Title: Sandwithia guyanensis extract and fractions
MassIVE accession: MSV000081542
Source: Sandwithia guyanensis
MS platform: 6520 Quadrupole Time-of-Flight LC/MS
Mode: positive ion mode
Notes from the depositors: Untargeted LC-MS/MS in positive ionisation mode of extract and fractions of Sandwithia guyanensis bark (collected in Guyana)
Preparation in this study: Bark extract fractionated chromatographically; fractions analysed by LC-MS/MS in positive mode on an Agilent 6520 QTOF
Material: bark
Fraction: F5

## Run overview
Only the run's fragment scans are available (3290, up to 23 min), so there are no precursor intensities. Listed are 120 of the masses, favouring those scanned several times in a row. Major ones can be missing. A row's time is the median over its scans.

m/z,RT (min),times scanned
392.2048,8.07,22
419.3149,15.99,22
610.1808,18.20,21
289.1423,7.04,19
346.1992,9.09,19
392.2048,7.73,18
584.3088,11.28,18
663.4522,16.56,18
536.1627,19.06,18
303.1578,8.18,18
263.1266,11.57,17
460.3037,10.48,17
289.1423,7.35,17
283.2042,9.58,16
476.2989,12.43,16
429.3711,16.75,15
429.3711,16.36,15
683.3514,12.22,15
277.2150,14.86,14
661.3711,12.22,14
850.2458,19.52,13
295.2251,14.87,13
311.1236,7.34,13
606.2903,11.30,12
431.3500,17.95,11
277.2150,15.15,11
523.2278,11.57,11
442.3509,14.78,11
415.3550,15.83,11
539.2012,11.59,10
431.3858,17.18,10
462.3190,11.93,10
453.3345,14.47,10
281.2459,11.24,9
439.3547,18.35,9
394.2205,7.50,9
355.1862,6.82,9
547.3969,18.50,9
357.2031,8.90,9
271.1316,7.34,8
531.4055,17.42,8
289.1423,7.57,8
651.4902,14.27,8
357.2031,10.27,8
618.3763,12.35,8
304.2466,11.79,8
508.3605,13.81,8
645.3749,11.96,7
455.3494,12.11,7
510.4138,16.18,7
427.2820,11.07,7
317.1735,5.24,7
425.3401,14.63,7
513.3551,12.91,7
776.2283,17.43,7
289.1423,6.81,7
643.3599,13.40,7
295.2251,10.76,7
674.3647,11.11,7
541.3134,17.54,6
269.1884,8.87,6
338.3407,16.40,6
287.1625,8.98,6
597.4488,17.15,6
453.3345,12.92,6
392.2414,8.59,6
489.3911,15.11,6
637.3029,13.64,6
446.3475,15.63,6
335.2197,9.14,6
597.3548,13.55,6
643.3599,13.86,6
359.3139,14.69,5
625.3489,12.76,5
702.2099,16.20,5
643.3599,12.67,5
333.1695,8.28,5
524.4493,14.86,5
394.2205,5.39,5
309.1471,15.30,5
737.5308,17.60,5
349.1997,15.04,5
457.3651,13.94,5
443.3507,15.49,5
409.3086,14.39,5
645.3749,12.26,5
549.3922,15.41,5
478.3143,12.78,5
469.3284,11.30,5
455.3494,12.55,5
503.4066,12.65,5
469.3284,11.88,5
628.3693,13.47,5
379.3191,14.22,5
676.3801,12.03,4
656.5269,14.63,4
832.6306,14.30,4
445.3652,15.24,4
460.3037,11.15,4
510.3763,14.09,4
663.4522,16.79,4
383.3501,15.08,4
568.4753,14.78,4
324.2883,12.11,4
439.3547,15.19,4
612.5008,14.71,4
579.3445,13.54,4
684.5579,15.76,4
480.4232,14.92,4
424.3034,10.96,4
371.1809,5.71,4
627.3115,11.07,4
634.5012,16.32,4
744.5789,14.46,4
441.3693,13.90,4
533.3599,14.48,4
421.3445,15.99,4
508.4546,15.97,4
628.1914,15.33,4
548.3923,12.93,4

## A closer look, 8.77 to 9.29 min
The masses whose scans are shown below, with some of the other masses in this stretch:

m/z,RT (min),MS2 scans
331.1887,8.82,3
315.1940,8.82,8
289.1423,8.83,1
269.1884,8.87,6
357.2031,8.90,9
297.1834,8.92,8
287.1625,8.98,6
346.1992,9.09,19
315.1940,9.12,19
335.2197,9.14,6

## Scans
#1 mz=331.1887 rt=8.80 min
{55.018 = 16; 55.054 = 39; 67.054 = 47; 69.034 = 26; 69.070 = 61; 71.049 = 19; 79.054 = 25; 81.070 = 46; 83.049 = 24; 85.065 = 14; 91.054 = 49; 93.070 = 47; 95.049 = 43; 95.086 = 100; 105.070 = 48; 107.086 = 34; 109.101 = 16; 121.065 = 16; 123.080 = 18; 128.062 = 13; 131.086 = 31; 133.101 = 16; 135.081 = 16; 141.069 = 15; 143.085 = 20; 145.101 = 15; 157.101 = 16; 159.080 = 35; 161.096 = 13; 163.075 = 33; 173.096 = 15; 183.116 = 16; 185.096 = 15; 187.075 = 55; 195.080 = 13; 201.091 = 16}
Fragment formulas: 95.086 C7H11+, 91.054 C7H7+, 69.070 C5H9+. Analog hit: 7-ethenyl-1,4a,7-trimethyl-6-oxo-2,3,4,8,8a,9,10,10a-octahydrophenanthrene-1-carboxylic acid | C=CC1(C)CC2CCC3C(C)(C(=O)O)CCCC3(C)C2=CC1=O | [M+H]+ | delta +13.9793 | +O -H2. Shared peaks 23, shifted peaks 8. Ion C20H27O4+, neutral C20H26O4. The link is tentative.

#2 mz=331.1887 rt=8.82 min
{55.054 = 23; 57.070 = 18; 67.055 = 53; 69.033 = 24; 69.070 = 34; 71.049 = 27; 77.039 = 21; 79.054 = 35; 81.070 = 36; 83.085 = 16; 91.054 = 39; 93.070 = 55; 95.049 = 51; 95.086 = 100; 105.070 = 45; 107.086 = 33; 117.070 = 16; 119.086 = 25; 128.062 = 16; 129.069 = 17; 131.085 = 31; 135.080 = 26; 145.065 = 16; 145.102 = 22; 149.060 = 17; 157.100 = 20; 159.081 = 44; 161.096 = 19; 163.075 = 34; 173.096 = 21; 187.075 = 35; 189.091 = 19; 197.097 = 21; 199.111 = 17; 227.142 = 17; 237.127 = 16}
Assigned product ions: 95.086 C7H11+, 95.049 C6H7O+, 93.070 C7H9+, 67.055 C5H7+. Ion C20H27O4+, likely [M+H]+ of C20H26O4; structure open. Confidence 0.85.

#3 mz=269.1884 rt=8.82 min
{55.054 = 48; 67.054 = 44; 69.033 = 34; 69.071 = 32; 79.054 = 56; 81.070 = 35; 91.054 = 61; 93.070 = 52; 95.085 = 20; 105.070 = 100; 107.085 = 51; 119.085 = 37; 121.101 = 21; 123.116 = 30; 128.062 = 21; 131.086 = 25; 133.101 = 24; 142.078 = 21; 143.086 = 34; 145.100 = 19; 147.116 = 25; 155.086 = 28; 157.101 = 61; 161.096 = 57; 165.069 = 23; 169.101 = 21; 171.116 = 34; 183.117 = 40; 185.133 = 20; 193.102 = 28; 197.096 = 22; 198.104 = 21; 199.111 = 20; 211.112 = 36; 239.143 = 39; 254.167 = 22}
Assigned product ions: 157.101 C12H13+, 105.070 C8H9+, 91.054 C7H7+. Ion formula C19H25O+; adduct and structure open. Confidence 0.98.

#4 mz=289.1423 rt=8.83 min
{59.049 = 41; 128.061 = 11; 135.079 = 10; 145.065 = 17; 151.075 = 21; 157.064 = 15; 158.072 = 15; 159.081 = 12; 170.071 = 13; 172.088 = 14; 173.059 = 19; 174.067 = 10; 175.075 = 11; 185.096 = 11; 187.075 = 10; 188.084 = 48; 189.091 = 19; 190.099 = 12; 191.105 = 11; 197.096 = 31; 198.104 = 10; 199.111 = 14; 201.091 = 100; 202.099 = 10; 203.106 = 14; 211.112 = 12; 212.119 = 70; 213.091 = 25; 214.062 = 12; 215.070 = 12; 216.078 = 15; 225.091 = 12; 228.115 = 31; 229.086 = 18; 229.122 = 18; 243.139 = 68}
Peaks explained: 243.139 C16H19O2+, 201.091 C13H13O2+, 59.049 C3H7O+. Ion formula C17H21O4+; adduct and structure open. Confidence 1.00.

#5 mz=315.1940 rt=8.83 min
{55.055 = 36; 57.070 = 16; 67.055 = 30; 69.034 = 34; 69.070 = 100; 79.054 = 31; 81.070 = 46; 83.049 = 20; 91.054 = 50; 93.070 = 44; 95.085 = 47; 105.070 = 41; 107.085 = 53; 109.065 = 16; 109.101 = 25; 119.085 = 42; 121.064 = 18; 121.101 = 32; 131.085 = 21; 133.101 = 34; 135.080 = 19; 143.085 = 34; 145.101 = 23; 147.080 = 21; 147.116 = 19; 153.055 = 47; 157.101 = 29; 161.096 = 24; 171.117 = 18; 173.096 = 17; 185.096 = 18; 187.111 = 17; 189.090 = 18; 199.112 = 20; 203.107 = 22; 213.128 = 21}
Ion formula C20H27O3+; adduct and structure open. Confidence 1.00.

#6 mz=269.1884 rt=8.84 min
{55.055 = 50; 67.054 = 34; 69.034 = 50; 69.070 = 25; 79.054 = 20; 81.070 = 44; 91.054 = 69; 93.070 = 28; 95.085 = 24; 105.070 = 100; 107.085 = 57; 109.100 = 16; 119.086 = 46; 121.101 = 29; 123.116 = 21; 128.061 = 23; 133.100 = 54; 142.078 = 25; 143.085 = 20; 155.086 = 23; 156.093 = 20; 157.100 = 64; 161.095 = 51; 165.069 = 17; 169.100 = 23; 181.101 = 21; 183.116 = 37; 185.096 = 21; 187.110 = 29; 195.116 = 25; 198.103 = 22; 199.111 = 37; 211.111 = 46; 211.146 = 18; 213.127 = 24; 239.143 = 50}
Ion formula C19H25O+; adduct and structure open. Confidence 0.98.

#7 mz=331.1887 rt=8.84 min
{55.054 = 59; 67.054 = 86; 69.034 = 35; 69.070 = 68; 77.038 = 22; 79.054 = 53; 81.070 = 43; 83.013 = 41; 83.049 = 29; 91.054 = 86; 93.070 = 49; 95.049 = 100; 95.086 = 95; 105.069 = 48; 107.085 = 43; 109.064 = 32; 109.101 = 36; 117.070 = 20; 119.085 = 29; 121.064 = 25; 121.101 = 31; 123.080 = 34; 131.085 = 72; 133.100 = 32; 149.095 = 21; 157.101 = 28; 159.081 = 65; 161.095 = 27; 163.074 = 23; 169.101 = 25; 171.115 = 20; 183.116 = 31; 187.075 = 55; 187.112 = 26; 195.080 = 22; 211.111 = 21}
Fragments: 95.086 C7H11+, 95.049 C6H7O+, 67.054 C5H7+. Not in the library, but it fragments like 7-ethenyl-1,4a,7-trimethyl-6-oxo-2,3,4,8,8a,9,10,10a-octahydrophenanthrene-1-carboxylic acid (C=CC1(C)CC2CCC3C(C)(C(=O)O)CCCC3(C)C2=CC1=O) offset by +13.9793 = +O -H2. (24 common, 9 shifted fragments) Formula C20H26O4, [M+H]+. The formula is firmer than the structure.

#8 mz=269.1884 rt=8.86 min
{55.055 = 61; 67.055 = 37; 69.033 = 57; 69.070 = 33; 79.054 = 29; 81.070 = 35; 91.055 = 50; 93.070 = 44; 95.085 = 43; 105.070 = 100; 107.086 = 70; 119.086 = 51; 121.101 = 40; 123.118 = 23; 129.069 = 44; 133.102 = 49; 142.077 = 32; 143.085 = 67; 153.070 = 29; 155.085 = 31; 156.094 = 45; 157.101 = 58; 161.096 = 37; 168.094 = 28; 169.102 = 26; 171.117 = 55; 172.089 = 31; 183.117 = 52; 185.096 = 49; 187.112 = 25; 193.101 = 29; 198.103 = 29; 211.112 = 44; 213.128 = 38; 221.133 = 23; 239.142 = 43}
Assigned product ions: 107.086 C8H11+, 105.070 C8H9+. Ion formula C19H25O+; adduct and structure open. Confidence 0.98.

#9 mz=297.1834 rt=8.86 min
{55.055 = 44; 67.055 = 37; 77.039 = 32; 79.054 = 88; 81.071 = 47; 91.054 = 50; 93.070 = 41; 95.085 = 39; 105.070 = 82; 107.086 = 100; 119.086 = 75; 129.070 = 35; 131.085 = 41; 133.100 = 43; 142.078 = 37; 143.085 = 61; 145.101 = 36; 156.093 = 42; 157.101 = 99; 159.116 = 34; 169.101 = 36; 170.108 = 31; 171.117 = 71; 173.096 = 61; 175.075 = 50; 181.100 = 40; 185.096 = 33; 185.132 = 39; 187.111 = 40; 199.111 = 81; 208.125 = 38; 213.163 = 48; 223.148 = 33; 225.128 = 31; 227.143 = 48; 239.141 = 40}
Peaks explained: 157.101 C12H13+, 107.086 C8H11+, 105.070 C8H9+, 79.054 C6H7+. Ion formula C20H25O2+; adduct and structure open. Confidence 0.97.

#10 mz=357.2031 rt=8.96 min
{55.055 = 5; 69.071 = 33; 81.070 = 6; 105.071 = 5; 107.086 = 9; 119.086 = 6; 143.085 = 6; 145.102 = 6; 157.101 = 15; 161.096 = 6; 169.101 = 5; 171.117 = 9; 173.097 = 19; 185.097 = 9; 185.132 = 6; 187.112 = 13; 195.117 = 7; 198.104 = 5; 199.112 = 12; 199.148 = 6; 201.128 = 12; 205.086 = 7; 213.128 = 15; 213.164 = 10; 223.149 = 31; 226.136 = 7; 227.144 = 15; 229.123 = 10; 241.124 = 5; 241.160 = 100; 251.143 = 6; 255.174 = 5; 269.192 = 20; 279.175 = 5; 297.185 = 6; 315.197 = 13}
Likely calcium adduct ion: CaC16H33N2O4+. Confidence 0.51.

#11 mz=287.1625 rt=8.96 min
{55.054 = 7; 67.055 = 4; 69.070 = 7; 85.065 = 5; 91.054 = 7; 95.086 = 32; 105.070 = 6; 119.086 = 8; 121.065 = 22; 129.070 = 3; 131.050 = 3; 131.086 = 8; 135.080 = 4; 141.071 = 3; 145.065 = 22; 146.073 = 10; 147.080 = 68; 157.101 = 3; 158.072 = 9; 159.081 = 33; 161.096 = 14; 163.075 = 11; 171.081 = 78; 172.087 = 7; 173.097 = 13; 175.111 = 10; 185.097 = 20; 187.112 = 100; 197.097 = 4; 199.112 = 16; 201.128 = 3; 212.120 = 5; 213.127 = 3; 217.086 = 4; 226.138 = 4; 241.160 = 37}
Assigned product ions: 187.112 C13H15O+, 171.081 C12H11O+, 147.080 C10H11O+. Ion formula C18H23O3+; adduct and structure open. Confidence 0.99.

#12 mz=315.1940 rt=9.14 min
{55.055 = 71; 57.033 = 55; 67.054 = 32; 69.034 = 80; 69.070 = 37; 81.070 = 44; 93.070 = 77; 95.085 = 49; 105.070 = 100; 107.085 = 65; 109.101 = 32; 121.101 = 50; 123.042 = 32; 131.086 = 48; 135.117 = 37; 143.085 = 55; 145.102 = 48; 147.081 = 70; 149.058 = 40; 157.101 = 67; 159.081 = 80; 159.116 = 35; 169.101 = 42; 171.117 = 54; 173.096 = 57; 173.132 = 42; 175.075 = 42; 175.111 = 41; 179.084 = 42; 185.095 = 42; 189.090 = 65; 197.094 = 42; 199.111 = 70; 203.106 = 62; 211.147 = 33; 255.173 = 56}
Peaks explained: 199.111 C14H15O+, 159.081 C11H11O+, 105.070 C8H9+, 93.070 C7H9+, 69.034 C4H5O+, 55.055 C4H7+. Ion formula C20H27O3+; adduct and structure open. Confidence 0.97.

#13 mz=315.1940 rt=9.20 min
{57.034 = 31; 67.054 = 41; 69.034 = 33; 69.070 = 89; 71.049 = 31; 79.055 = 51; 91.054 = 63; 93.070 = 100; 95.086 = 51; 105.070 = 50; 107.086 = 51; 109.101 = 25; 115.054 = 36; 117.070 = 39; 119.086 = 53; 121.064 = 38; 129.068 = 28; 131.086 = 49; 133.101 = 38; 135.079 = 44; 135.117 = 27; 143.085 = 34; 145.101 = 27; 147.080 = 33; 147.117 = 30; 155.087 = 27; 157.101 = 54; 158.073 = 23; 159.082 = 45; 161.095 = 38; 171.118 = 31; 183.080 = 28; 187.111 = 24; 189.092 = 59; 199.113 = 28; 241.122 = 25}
Assigned product ions: 93.070 C7H9+, 91.054 C7H7+, 69.070 C5H9+. Ion C20H27O3+, likely [M+H]+ of C20H26O3; structure open. Confidence 0.71.
Candidates for C20H26O3 [M+H]+, with the chance of each:
  4-Oxoretinoic acid, CC(C=CC1=C(C)C(=O)CCC1(C)C)=CC=CC(C)=CC(=O)O: 16%
  Jolkinolide A, CC1=C2C(=CC3C4(C)CCCC(C)(C)C4CCC34OC24)OC1=O: 8%
  none of these: 76%

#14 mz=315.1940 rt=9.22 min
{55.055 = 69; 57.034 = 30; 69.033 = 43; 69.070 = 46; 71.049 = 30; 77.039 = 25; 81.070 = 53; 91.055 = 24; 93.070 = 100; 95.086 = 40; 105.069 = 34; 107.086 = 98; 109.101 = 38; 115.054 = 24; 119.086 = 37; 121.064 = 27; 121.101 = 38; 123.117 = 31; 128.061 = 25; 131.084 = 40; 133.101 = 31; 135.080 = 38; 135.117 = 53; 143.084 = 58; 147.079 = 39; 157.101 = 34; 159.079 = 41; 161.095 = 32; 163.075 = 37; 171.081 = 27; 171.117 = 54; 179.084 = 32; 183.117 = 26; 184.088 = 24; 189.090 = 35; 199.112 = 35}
Ion C20H27O3+, likely [M+H]+ of C20H26O3; structure open. Confidence 0.71.
Candidates for C20H26O3 [M+H]+, with the chance of each:
  4-Oxoretinoic acid, CC(C=CC1=C(C)C(=O)CCC1(C)C)=CC=CC(C)=CC(=O)O: 16%
  CC1=C(CCc2ccoc2)C2(C)CCCC(C)(C)C2=COC1=O: 4%
  none of these: 80%

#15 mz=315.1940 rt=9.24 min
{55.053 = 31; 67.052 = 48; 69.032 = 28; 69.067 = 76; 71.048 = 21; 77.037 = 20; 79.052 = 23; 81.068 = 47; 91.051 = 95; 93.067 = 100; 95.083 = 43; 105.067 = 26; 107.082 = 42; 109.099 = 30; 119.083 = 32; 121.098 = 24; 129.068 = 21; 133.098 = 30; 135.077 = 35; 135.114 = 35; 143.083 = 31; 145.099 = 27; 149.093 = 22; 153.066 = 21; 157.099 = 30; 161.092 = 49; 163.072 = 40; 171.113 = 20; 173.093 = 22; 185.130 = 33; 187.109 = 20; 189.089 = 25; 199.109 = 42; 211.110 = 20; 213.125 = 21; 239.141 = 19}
Ion formula C20H27O3+; adduct and structure open. Some main peaks are unassigned, so the spectrum may be mixed.

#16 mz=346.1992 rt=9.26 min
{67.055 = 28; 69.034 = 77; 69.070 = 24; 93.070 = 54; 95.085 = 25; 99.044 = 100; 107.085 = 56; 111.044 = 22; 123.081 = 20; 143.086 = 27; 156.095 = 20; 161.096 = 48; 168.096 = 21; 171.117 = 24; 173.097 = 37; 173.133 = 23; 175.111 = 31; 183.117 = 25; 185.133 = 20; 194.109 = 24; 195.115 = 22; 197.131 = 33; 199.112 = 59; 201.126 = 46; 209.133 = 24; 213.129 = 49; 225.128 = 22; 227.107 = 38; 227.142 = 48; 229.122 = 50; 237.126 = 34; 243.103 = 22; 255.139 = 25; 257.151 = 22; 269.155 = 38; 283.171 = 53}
Assigned product ions: 283.171 C19H23O2+, 199.112 C14H15O+, 107.085 C8H11+, 99.044 C5H7O2+, 93.070 C7H9+, 69.034 C4H5O+. Ion C20H28NO4+, likely [M+NH4]+ of C20H24O4; structure open. Confidence 0.83.

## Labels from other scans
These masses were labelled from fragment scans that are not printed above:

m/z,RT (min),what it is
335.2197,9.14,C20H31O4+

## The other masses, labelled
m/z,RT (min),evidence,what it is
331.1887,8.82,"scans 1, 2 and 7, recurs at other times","probably C20H26O4 [M+H]+ (perhaps background, or a peak's tail)"
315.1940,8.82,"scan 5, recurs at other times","C20H27O3+ (perhaps background, or a peak's tail)"
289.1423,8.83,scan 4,C17H21O4+
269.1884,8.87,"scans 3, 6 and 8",C19H25O+
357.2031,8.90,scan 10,probably a calcium adduct ion
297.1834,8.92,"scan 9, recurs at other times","C20H25O2+ (perhaps background, or a peak's tail)"
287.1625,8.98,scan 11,C18H23O3+
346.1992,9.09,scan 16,probably C20H24O4 [M+NH4]+
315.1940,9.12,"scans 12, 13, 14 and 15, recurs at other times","probably C20H26O3 [M+H]+ (perhaps background, or a peak's tail)"